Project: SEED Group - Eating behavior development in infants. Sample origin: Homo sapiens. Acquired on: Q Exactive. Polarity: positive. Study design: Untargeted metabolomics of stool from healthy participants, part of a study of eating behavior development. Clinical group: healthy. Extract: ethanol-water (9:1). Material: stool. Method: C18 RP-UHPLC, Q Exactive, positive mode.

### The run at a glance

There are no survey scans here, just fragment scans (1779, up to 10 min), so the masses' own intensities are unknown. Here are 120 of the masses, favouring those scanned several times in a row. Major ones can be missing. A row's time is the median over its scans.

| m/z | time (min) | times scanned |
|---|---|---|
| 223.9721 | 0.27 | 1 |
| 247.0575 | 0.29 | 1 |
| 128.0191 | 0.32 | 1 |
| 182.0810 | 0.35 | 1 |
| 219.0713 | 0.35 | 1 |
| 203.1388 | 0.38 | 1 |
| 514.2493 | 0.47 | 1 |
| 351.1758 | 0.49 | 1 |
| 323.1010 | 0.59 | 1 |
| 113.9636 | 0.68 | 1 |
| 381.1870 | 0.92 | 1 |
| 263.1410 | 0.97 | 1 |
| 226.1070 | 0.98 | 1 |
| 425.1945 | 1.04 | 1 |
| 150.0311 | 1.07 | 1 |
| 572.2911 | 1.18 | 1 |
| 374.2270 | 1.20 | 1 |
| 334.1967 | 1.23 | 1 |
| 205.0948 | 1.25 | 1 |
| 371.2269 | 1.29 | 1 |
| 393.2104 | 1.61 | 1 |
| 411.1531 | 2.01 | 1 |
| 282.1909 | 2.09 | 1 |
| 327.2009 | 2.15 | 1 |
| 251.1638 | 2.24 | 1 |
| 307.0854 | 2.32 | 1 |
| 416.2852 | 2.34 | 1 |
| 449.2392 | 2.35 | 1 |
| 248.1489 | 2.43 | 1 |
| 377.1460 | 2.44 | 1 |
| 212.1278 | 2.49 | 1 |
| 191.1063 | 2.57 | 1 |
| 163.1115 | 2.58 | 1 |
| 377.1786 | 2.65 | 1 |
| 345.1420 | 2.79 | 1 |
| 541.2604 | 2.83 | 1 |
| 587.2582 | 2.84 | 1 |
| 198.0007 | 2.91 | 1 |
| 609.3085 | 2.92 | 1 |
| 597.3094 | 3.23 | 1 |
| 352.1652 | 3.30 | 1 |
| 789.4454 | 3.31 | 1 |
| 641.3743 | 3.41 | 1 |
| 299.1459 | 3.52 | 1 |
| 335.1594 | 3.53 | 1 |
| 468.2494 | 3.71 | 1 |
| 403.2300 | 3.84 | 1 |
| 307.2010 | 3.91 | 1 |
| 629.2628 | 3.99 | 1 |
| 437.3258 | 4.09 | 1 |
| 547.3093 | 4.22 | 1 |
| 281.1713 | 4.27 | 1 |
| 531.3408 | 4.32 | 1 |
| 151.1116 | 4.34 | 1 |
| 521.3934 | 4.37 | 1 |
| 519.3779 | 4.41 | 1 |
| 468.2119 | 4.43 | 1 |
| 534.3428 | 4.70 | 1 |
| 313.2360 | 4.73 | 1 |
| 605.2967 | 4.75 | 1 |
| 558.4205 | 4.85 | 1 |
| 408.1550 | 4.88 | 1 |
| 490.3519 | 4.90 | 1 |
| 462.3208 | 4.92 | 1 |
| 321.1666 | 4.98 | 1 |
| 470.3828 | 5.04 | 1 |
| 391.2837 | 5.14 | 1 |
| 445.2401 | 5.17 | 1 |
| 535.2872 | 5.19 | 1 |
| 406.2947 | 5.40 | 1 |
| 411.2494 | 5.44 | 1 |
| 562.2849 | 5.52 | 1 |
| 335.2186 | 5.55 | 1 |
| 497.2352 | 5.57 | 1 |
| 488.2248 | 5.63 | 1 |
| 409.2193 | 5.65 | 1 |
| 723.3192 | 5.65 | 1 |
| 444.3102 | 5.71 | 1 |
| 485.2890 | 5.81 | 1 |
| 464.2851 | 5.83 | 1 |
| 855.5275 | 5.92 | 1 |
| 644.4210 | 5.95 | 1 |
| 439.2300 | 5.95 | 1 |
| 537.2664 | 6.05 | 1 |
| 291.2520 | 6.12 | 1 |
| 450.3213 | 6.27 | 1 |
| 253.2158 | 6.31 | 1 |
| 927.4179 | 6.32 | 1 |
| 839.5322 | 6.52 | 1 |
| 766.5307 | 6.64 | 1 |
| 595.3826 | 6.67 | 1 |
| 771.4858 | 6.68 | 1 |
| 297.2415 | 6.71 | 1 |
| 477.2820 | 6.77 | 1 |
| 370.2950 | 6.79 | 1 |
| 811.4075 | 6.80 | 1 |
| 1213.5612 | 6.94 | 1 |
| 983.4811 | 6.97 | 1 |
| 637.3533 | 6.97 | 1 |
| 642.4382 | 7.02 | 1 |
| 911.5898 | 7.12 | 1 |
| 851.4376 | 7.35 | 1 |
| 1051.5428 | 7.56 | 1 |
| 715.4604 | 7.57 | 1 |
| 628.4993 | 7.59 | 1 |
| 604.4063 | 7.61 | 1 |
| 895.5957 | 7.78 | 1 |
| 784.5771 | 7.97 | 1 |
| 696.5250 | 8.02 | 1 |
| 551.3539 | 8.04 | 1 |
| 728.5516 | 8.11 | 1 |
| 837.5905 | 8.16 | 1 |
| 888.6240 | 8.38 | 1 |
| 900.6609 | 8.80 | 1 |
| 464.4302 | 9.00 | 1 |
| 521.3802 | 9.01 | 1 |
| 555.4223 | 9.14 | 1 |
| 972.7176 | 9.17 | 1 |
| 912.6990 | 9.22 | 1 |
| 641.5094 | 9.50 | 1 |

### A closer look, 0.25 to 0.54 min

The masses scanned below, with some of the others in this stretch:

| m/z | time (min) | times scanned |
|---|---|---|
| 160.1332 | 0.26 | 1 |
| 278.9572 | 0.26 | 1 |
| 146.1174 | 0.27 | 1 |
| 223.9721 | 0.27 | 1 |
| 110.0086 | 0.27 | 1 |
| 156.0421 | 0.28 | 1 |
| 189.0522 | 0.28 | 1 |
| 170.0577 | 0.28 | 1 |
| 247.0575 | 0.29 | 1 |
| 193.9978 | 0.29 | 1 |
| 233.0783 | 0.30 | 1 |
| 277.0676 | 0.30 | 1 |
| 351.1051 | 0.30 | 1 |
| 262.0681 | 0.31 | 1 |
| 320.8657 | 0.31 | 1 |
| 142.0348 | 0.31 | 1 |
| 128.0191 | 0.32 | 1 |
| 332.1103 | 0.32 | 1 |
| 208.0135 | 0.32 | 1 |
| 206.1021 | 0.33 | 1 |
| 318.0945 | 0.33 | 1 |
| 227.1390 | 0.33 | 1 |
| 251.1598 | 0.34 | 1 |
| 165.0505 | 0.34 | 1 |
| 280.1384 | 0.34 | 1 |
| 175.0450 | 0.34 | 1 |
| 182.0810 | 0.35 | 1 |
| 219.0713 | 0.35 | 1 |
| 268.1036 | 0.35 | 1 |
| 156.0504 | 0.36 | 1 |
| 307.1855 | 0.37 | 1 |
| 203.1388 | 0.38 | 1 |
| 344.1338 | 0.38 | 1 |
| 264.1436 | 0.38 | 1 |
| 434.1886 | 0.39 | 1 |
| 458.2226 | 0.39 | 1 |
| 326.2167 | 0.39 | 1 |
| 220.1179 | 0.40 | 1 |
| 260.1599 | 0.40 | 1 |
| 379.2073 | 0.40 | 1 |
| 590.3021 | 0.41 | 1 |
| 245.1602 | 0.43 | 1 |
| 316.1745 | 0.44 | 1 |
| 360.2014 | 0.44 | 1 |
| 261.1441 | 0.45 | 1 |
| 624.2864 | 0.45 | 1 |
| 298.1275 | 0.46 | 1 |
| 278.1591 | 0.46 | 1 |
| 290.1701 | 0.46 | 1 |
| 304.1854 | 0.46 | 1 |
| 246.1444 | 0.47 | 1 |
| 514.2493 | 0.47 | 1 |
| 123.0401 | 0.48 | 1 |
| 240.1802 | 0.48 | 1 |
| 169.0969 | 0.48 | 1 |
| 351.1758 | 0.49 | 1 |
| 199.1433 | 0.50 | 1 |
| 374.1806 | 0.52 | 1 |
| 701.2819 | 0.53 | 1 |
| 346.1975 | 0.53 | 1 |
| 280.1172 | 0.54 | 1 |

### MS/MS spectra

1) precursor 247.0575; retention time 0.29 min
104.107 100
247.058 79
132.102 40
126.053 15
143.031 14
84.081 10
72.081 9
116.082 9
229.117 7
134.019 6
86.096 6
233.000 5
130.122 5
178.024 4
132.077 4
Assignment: Fragments with one fitting formula: 86.096 C5H12N+, 84.081 C5H10N+, 72.081 C4H10N+.

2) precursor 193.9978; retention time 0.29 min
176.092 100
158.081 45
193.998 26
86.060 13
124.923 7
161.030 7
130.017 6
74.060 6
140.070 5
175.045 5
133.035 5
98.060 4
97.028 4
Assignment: Unknown.

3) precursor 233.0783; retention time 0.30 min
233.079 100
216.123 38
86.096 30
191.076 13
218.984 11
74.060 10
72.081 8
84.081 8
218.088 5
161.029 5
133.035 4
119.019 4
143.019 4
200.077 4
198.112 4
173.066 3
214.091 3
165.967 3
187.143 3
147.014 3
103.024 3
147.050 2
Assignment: Fragments with one fitting formula: 86.096 C5H12N+, 84.081 C5H10N+, 74.060 C3H8NO+, 72.081 C4H10N+.

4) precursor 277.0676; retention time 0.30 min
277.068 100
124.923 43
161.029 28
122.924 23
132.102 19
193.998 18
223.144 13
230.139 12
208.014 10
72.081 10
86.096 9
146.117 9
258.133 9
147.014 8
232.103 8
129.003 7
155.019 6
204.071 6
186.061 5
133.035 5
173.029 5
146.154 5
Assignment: Fragments with one fitting formula: 72.081 C4H10N+.

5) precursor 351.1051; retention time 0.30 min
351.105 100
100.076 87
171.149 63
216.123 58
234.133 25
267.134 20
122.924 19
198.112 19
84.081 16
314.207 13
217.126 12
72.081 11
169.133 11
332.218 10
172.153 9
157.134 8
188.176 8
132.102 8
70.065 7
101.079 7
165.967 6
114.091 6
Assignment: Fragments with one fitting formula: 157.134 C8H17N2O+, 84.081 C5H10N+, 72.081 C4H10N+, 70.065 C4H8N+.

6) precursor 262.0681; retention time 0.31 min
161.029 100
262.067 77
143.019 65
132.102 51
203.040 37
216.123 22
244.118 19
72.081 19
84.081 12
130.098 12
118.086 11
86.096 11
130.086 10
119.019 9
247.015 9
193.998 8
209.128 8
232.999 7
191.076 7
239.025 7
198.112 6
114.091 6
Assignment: Tentative composition C8H17KNO6+. This ion alone may not settle the call.

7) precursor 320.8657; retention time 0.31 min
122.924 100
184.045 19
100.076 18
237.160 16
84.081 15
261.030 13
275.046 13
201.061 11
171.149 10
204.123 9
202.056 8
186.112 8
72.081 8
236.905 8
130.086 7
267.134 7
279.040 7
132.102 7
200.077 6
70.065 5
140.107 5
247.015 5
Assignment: Fragments with one fitting formula: 84.081 C5H10N+, 72.081 C4H10N+.

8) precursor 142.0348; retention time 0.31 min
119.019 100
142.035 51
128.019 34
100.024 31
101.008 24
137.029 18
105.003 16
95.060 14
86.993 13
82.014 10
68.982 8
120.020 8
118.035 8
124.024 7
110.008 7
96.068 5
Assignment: Precursor loses C2H2O to 100.024, C2H4O2 to 82.014.

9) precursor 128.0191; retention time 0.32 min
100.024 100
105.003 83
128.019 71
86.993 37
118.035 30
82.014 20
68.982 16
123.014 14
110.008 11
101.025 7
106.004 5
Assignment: Reads as magnesium adduct ion (MgC3H6NO3+). Confidence 0.73.

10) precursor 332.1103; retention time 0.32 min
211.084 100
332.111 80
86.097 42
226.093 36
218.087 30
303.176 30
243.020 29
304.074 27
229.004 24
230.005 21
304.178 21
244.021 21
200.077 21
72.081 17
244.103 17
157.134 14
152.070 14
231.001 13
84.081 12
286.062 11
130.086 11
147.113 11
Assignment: Fragments with one fitting formula: 157.134 C8H17N2O+, 147.113 C6H15N2O2+, 130.086 C6H12NO2+, 86.097 C5H12N+, 84.081 C5H10N+, 72.081 C4H10N+.

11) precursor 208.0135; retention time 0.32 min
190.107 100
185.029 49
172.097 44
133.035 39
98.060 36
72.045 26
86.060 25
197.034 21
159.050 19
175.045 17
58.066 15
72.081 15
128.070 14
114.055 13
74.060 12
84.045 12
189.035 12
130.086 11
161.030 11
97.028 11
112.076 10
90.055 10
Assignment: Reads as inorganic or metal-containing ion. This scan alone may not settle the call. Confidence 0.76.

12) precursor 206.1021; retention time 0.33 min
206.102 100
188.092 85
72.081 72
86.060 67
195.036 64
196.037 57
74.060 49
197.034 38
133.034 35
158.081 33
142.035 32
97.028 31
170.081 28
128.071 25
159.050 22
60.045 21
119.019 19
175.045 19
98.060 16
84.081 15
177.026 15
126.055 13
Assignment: Composition C8H16NO5+; not identified further. Confidence 0.99.
Peak assignments:
60.045 C2H6NO+
72.081 C4H10N+
74.060 C3H8NO+
84.081 C5H10N+
86.060 C4H8NO+
97.028 C5H5O2+
98.060 C5H8NO+
126.055 C6H8NO2+
128.071 C6H10NO2+
158.081 C7H12NO3+
170.081 C8H12NO3+
188.092 C8H14NO4+
206.102 precursor
Possible structures for C8H15NO5 [M+H]+ (probability):
33% 2-(Acetylamino)-2,6-Dideoxy-Alpha-Galactopyranose, CC(=O)NC1C(O)OC(C)C(O)C1O
9% Casuarine, OCC1C(O)C(O)C2C(O)C(O)CN12
4% N-Methylcalystegine C1, CN1C2C(O)CC1(O)C(O)C(O)C2O
54% something else

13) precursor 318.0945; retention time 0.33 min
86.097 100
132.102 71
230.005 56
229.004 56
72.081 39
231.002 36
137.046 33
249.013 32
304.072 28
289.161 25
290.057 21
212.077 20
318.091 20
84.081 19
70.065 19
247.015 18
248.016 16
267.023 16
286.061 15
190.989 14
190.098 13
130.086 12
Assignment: Fragments with one fitting formula: 86.097 C5H12N+, 84.081 C5H10N+, 72.081 C4H10N+, 70.065 C4H8N+.

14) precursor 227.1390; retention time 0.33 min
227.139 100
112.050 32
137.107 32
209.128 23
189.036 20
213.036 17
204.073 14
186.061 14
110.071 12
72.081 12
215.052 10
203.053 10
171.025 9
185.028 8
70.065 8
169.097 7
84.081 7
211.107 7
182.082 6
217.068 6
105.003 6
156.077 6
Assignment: Tentative composition C11H19N2O3+. This scan alone may not settle the call.

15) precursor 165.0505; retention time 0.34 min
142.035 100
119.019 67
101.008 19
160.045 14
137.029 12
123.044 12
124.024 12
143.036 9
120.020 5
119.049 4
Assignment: Reads as magnesium adduct ion (MgC6H9N2O2+). Confidence 0.94.

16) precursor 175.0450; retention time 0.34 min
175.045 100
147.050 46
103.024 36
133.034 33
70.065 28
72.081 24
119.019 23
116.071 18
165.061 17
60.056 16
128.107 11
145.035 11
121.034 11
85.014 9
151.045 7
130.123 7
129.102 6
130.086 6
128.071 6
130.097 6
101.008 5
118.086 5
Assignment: Precursor loses CO to 147.050, CH2O to 145.035, C2H2O to 133.034.

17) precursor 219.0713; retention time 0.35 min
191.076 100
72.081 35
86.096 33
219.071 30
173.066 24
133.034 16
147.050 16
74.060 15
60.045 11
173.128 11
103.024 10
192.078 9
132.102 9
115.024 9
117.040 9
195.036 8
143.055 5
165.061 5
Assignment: Precursor loses CO to 191.076, CH2O2 to 173.066. Fragments with one fitting formula: 60.045 C2H6NO+.

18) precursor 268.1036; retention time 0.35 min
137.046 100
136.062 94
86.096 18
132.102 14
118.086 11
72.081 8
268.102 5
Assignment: [M+H]+ of C10H13N5O4, probably Adenosine, Nc1ncnc2c1ncn2C1OC(CO)C(O)C1O. Confidence 0.76. Likely class: Purine nucleosides.
Peak assignments:
72.081 C4H10N+
136.062 C5H6N5+ protonated adenine
137.046 C5H5N4O+
268.102 precursor
Possible structures for C10H13N5O4 [M+H]+ (probability):
76% Adenosine, Nc1ncnc2c1ncn2C1OC(CO)C(O)C1O
24% something else

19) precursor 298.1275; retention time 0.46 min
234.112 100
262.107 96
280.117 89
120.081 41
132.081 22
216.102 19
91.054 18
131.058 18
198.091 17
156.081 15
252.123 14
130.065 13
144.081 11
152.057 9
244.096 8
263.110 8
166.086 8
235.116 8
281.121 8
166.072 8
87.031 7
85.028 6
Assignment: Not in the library, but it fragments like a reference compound (O=CC(NC(Cc1ccccc1)C(=O)O)C(O)C(O)C(O)CO) offset by -30.0106 = -CH2O. Likely C14H19NO6, observed as [M+H]+. The link is tentative.
Peak assignments:
85.028 C4H5O2+
91.054 C7H7+
120.081 C8H10N+
130.065 C9H8N+
132.081 C9H10N+
144.081 C10H10N+
156.081 C11H10N+
166.086 C9H12NO2+
198.091 C13H12NO+
216.102 C13H14NO2+
234.112 C13H16NO3+
244.096 C14H14NO3+
252.123 C13H18NO4+
262.107 C14H16NO4+
280.117 C14H18NO5+

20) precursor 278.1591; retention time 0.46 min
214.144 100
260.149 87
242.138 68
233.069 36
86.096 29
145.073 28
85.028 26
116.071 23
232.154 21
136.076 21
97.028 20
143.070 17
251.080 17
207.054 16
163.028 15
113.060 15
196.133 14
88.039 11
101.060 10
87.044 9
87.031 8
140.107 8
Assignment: Ion C12H24NO6+, likely [M+H]+ of C12H23NO6; structure open. Confidence 0.95.
Peak assignments:
85.028 C4H5O2+
86.096 C5H12N+
87.044 C4H7O2+
88.039 C3H6NO2+
97.028 C5H5O2+
101.060 C5H9O2+
113.060 C6H9O2+
116.071 C5H10NO2+
136.076 C8H10NO+
140.107 C8H14NO+
143.070 C7H11O3+
196.133 C11H18NO2+
214.144 C11H20NO3+
232.154 C11H22NO4+
242.138 C12H20NO4+
260.149 C12H22NO5+

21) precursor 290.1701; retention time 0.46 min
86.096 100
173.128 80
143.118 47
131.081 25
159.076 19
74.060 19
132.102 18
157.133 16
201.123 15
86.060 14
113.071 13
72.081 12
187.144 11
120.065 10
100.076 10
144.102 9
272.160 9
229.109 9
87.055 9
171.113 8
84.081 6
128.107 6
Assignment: Ion C12H24N3O5+, likely [M+H]+ of C12H23N3O5; structure open. Confidence 0.97.
Peak assignments:
72.081 C4H10N+
74.060 C3H8NO+
84.081 C5H10N+
86.060 C4H8NO+
86.096 C5H12N+
87.055 C3H7N2O+
100.076 C5H10NO+
113.071 C5H9N2O+
120.065 C4H10NO3+
128.107 C7H14NO+
131.081 C5H11N2O2+
132.102 C6H14NO2+
143.118 C7H15N2O+
144.102 C7H14NO2+
157.133 C8H17N2O+
159.076 C6H11N2O3+
171.113 C8H15N2O2+
173.128 C8H17N2O2+
187.144 C9H19N2O2+
201.123 C9H17N2O3+
272.160 C12H22N3O4+

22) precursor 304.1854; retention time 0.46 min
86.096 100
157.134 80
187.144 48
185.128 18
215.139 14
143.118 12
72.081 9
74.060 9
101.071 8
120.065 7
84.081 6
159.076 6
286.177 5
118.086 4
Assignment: Ion C13H26N3O5+, likely [M+H]+ of C13H25N3O5; structure open. Confidence 0.97. Likely class: Polypeptides.
Peak assignments:
72.081 C4H10N+
74.060 C3H8NO+
84.081 C5H10N+
86.096 C5H12N+
101.071 C4H9N2O+
118.086 C5H12NO2+
120.065 C4H10NO3+
143.118 C7H15N2O+
157.134 C8H17N2O+
159.076 C6H11N2O3+
185.128 C9H17N2O2+
187.144 C9H19N2O2+
215.139 C10H19N2O3+
286.177 C13H24N3O4+
Possible structures for C13H25N3O5 [M+H]+ (probability):
11% Leu-Ala-Thr, CC(C)CC(N)C(=O)NC(C)C(=O)NC(C(=O)O)C(C)O
89% something else

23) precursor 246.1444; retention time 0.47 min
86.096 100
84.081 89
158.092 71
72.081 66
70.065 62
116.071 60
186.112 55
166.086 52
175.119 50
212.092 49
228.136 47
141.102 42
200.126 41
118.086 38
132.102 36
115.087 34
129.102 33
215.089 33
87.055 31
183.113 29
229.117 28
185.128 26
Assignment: Tentative composition C10H20N3O4+. Confidence 0.88. Likely class: Carboxylic acids and derivatives.
Peak assignments:
70.065 C4H8N+
72.081 C4H10N+
84.081 C5H10N+
86.096 C5H12N+
87.055 C3H7N2O+
115.087 C5H11N2O+
116.071 C5H10NO2+
118.086 C5H12NO2+
129.102 C6H13N2O+
132.102 C6H14NO2+
141.102 C7H13N2O+
158.092 C6H12N3O2+
166.086 C9H12NO2+
183.113 C9H15N2O2+
185.128 C9H17N2O2+
186.112 C9H16NO3+
229.117 C10H17N2O4+
Possible structures for C10H19N3O4 [M+H]+ (probability):
17% Asparaginyl-Isoleucine, CCC(C)C(NC(=O)C(N)CC(N)=O)C(=O)O
83% something else

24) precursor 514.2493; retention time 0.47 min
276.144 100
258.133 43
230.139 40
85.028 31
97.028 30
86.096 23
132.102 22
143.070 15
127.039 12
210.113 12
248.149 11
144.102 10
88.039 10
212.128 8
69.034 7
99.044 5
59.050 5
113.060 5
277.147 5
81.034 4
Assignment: Formula candidates: C21H40NO13+ 0.89. Assuming C21H40NO13+: fragments: 276.144 C12H22NO6+, 258.133 C12H20NO5+, 248.149 C11H22NO5+, 230.139 C11H20NO4+, 212.128 C11H18NO3+, 210.113 C11H16NO3+, 144.102 C7H14NO2+, 143.070 C7H11O3+, 132.102 C6H14NO2+, 127.039 C6H7O3+, 113.060 C6H9O2+, 99.044 C5H7O2+, 97.028 C5H5O2+, 88.039 C3H6NO2+, 86.096 C5H12N+, 85.028 C4H5O2+, 81.034 C5H5O+, 69.034 C4H5O+, 59.050 C3H7O+.

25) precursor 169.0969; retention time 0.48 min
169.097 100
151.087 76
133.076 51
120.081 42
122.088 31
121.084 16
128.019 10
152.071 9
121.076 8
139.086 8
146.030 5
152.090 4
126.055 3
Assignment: Ion C8H13N2O2+, likely [M+H]+ of C8H12N2O2; structure open. Confidence 0.93.
Peak assignments:
121.076 C7H9N2+
126.055 C6H8NO2+
139.086 C7H11N2O+
151.087 C8H11N2O+
152.071 C8H10NO2+
169.097 precursor
Possible structures for C8H12N2O2 [M+H]+ (probability):
30% 2-[5-(2-hydroxyethyl)pyrazin-2-yl]ethanol, OCCc1cnc(CCO)cn1
11% 2-[3-(2-hydroxyethyl)pyrazin-2-yl]ethanol, OCCc1nccnc1CCO
59% something else

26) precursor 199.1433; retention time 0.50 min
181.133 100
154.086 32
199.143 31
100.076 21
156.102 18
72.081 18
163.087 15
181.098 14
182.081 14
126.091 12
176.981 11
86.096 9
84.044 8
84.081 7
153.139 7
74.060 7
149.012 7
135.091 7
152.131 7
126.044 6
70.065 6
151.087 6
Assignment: Composition C10H19N2O2+; not identified further. Confidence 0.96.
Peak assignments:
70.065 C4H8N+
72.081 C4H10N+
74.060 C3H8NO+
84.044 C4H6NO+
84.081 C5H10N+
86.096 C5H12N+
100.076 C5H10NO+
126.091 C7H12NO+
135.091 C8H11N2+
151.087 C8H11N2O+
153.139 C9H17N2+
154.086 C8H12NO2+
156.102 C8H14NO2+
181.133 C10H17N2O+
199.143 precursor

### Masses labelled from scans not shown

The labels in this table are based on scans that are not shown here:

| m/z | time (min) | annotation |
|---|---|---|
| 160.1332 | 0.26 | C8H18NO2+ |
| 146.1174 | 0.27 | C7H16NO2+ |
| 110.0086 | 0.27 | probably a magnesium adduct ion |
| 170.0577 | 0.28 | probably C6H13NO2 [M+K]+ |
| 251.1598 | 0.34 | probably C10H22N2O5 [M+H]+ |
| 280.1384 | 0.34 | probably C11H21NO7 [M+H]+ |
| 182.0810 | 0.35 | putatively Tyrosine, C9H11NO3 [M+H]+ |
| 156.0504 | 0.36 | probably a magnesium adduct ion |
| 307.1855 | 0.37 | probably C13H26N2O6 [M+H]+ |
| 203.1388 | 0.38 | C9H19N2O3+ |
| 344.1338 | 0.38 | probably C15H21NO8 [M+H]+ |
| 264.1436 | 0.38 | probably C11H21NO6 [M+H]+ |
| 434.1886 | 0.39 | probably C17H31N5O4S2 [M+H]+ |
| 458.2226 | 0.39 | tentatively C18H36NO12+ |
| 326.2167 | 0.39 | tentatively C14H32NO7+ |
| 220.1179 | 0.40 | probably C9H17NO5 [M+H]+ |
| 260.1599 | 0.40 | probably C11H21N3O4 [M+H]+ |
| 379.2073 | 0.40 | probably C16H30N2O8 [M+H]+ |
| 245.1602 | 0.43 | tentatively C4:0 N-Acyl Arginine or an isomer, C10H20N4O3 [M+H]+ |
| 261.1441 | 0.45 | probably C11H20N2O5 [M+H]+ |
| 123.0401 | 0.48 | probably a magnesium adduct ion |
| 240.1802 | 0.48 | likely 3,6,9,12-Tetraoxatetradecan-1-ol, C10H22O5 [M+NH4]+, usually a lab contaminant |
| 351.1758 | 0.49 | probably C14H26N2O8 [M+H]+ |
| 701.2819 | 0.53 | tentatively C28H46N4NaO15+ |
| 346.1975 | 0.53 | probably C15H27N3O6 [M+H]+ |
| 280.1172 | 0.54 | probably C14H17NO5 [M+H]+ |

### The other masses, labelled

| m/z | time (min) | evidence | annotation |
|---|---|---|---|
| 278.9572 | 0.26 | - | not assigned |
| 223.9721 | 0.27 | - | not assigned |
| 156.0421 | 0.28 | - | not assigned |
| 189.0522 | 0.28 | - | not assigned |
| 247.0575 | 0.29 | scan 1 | not assigned |
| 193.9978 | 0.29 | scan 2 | not assigned |
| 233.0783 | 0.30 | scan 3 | not assigned |
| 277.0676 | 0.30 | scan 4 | not assigned |
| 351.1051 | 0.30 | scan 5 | not assigned |
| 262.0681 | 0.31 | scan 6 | tentatively C8H17KNO6+ |
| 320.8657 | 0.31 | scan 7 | not assigned |
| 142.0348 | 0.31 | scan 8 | not assigned |
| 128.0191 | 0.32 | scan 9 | probably a magnesium adduct ion |
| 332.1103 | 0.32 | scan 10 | not assigned |
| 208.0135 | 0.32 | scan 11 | probably an inorganic or metal-containing ion |
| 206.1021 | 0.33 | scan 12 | C8H16NO5+ |
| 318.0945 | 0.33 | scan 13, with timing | probably [M+K]+ of the molecule that gives 280.1384 (C11H21NO7) |
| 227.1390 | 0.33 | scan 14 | tentatively C11H19N2O3+ |
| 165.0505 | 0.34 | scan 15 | probably a magnesium adduct ion |
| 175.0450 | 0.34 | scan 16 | not assigned |
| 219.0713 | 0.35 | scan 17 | not assigned |
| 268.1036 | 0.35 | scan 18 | likely Adenosine, C10H13N5O4 [M+H]+ |
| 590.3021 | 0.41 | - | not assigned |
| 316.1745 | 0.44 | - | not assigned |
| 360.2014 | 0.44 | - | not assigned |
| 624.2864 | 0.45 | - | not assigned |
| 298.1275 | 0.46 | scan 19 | probably C14H19NO6 [M+H]+ |
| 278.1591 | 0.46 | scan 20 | probably C12H23NO6 [M+H]+ |
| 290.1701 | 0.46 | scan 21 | probably C12H23N3O5 [M+H]+ |
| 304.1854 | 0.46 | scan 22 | probably C13H25N3O5 [M+H]+ |
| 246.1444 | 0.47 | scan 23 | tentatively C10H20N3O4+ |
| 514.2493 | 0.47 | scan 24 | not assigned |
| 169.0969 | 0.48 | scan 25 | probably C8H12N2O2 [M+H]+ |
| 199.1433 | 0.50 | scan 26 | C10H19N2O2+ |
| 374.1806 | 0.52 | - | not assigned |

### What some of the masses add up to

- At 0.34 min, 2 masses probably come from one molecule, C11H21NO7: 280.1384 [M+H]+ and 318.0945 [M+K]+.